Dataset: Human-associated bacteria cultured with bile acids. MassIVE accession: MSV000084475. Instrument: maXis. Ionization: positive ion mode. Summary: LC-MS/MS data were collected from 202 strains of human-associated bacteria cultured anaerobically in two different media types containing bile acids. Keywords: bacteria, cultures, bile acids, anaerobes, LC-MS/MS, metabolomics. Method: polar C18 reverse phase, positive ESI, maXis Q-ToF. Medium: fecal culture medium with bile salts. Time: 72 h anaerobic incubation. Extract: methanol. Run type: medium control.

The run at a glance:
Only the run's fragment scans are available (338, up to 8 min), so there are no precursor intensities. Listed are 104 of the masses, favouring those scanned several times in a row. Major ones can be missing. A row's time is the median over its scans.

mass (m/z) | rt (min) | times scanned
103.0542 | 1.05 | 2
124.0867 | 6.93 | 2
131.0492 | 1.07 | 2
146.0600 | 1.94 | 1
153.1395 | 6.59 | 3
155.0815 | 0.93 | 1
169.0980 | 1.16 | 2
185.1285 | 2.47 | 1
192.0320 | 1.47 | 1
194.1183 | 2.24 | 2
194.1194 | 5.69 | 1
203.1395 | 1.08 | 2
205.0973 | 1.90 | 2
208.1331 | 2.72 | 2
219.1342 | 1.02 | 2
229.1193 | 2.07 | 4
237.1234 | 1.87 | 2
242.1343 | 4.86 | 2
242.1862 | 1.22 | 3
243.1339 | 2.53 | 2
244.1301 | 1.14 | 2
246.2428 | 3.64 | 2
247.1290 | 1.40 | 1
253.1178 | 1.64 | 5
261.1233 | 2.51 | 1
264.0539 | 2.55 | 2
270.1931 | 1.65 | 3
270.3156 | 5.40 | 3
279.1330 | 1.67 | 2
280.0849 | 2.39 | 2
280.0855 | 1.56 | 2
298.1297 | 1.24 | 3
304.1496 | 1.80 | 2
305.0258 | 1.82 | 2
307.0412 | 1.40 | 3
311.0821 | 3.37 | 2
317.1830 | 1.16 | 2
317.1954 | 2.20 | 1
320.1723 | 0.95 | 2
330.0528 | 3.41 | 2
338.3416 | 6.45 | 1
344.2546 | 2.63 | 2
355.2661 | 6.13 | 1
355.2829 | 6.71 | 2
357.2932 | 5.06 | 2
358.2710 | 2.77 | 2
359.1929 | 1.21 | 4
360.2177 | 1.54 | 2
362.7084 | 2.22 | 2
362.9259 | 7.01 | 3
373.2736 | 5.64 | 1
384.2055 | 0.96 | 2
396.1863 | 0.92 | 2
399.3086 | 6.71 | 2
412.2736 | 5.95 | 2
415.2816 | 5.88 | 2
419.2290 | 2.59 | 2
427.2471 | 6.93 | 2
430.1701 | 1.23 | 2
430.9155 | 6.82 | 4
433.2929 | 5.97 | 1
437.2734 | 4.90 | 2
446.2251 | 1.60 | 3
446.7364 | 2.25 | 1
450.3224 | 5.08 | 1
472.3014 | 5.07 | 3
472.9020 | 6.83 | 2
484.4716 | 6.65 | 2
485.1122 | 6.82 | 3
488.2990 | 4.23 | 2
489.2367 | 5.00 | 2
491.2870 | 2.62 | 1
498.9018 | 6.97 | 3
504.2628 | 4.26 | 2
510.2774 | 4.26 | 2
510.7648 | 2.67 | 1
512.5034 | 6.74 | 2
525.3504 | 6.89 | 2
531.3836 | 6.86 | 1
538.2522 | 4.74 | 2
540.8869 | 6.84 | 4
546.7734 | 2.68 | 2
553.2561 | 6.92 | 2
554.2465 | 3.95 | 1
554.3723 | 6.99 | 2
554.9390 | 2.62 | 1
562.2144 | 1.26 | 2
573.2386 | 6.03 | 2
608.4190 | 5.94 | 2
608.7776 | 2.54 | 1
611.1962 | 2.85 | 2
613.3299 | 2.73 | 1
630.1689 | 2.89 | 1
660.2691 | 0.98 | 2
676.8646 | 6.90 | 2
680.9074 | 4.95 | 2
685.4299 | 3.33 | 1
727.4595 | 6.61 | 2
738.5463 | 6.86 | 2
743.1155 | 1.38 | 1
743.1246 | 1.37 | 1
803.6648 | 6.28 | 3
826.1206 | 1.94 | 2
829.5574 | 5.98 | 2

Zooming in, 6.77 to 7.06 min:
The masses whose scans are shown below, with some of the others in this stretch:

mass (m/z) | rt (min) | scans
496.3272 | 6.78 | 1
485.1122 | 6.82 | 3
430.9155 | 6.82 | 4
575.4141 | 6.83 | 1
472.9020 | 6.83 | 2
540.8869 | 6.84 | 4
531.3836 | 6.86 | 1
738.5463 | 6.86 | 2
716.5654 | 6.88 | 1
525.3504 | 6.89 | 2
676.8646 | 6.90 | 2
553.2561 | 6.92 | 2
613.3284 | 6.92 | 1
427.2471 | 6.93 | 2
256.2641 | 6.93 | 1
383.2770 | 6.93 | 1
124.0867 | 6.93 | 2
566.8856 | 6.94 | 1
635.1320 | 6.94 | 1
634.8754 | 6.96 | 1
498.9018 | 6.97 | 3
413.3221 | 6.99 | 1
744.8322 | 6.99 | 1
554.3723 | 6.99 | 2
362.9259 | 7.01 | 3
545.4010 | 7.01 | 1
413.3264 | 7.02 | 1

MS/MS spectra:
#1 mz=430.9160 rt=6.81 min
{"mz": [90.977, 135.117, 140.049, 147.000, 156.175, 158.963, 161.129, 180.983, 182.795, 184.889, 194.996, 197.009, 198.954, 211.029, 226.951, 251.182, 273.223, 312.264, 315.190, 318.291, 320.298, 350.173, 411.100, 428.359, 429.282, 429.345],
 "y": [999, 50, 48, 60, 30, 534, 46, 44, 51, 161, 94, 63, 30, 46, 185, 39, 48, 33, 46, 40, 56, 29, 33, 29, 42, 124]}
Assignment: Likely salt cluster ion.

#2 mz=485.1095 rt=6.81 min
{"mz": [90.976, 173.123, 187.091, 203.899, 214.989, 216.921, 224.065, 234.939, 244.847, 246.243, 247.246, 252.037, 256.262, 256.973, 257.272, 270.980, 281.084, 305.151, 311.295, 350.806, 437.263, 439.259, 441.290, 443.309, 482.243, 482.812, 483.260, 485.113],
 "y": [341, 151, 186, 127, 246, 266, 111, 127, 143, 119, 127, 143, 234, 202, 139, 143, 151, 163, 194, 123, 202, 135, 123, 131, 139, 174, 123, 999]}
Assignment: Best ion formula, uncertain: C23H21F3N2NaO3S+. Another ion of the same compound would help confirm this.

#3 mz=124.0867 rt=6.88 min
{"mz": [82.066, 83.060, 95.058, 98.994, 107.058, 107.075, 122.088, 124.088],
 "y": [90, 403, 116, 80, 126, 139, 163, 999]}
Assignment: Ion formula C6H10N3+; adduct and structure open. A better scan would help confirm this.

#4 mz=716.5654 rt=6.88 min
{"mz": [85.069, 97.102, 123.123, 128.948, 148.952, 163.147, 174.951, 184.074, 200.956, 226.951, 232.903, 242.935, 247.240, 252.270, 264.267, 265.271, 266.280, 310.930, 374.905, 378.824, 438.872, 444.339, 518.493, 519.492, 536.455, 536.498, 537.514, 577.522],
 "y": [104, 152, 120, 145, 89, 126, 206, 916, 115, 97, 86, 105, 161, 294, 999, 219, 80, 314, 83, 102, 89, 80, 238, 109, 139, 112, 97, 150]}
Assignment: By mass alone: 163.147 C12H19+, 97.102 C7H13+. Formula: undetermined. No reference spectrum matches.

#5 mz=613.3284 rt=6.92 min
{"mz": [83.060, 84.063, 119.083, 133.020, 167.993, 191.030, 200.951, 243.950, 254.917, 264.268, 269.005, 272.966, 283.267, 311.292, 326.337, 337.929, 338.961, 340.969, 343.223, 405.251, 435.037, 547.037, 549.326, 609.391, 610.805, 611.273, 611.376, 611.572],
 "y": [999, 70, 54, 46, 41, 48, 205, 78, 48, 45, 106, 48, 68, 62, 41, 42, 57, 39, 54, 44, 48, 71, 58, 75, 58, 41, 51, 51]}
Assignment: Best ion formula, uncertain: C34H37N12+. A better scan would help confirm this.
Peak formulas, by exact mass: 83.060 C4H7N2+; 405.251 C22H29N8+

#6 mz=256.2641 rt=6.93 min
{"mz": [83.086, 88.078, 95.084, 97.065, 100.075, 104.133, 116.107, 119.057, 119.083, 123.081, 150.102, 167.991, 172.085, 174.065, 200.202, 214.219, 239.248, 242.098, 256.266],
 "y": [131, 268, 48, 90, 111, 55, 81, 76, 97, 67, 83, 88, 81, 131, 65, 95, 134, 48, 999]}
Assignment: Neutral losses: C4H8 to 200.202. By mass alone: 83.086 C6H11+. Formula: undetermined. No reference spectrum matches.

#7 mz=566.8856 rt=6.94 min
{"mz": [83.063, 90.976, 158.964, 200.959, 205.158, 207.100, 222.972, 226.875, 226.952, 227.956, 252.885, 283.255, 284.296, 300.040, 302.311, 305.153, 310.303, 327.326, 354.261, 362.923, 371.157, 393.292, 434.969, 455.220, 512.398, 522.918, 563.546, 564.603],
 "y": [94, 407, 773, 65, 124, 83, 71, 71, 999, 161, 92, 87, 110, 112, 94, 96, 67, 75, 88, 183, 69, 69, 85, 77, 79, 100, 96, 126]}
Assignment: Likely salt cluster ion. A better scan would help confirm this.

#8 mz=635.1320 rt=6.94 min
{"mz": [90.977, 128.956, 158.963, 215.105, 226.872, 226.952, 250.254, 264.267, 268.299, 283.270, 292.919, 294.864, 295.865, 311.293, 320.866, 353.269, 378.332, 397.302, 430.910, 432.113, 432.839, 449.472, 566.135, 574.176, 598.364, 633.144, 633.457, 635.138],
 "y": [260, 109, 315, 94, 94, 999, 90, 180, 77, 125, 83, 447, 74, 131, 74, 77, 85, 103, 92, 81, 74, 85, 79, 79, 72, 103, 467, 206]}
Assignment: Likely inorganic or metal-containing ion. A better scan would help confirm this.

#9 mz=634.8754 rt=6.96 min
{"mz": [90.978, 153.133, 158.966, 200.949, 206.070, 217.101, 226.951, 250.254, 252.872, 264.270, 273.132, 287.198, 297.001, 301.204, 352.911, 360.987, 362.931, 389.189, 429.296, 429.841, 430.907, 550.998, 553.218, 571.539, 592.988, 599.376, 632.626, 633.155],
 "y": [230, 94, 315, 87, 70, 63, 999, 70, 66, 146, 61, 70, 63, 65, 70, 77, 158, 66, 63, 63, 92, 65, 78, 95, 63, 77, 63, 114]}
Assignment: Likely salt cluster ion. A better scan would help confirm this.

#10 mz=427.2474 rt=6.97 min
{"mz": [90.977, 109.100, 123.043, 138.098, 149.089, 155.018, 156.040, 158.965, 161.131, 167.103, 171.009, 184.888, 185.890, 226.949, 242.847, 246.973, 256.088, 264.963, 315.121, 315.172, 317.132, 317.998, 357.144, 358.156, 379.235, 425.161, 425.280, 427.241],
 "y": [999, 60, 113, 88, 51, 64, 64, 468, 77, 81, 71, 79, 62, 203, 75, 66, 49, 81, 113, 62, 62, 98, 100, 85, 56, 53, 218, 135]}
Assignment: Best ion formula, uncertain: C24H36NaO5+. A better scan would help confirm this. Much of the strong signal is not assigned to this ion.

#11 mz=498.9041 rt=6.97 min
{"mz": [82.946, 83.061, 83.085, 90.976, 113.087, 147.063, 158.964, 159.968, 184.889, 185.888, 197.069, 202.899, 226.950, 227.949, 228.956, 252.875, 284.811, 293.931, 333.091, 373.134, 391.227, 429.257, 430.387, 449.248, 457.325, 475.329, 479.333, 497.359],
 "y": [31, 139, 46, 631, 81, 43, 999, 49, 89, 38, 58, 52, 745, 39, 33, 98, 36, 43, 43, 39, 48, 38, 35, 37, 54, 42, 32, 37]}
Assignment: Likely salt cluster ion.

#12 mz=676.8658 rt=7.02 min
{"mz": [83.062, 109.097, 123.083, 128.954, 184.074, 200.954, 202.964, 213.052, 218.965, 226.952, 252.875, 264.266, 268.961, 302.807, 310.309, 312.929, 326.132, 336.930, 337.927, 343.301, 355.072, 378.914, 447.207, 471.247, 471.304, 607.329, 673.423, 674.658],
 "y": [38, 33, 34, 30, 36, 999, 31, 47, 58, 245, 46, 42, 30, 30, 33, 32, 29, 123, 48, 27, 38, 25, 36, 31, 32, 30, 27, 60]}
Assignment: Likely inorganic or metal-containing ion. A better scan would help confirm this.

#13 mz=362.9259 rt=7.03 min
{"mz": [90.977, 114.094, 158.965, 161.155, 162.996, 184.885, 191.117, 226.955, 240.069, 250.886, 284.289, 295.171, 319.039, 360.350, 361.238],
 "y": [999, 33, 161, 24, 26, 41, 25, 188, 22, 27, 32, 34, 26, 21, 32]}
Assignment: Likely salt cluster ion.

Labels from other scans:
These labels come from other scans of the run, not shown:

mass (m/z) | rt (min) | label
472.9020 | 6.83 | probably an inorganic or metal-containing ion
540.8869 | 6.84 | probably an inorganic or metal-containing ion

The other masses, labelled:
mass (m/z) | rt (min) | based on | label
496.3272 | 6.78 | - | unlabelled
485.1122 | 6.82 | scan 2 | tentatively C23H21F3N2NaO3S+
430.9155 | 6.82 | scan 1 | probably a salt cluster ion
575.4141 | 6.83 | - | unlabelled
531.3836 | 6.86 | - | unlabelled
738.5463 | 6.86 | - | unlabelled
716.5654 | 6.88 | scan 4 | unlabelled
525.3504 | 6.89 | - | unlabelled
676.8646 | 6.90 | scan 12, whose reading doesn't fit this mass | unlabelled
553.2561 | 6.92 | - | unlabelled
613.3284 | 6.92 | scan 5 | tentatively C34H37N12+
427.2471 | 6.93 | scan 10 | tentatively C24H36NaO5+ (the spectrum may be mixed)
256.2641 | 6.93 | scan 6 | unlabelled
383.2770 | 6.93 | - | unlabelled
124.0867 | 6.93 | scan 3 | probably C6H10N3+
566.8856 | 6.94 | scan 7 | probably a salt cluster ion
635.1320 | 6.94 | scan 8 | probably an inorganic or metal-containing ion
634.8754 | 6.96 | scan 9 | probably a salt cluster ion
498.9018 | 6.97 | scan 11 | probably a salt cluster ion
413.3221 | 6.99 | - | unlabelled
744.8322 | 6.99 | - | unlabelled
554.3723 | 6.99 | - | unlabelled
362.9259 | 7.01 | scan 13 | probably a salt cluster ion
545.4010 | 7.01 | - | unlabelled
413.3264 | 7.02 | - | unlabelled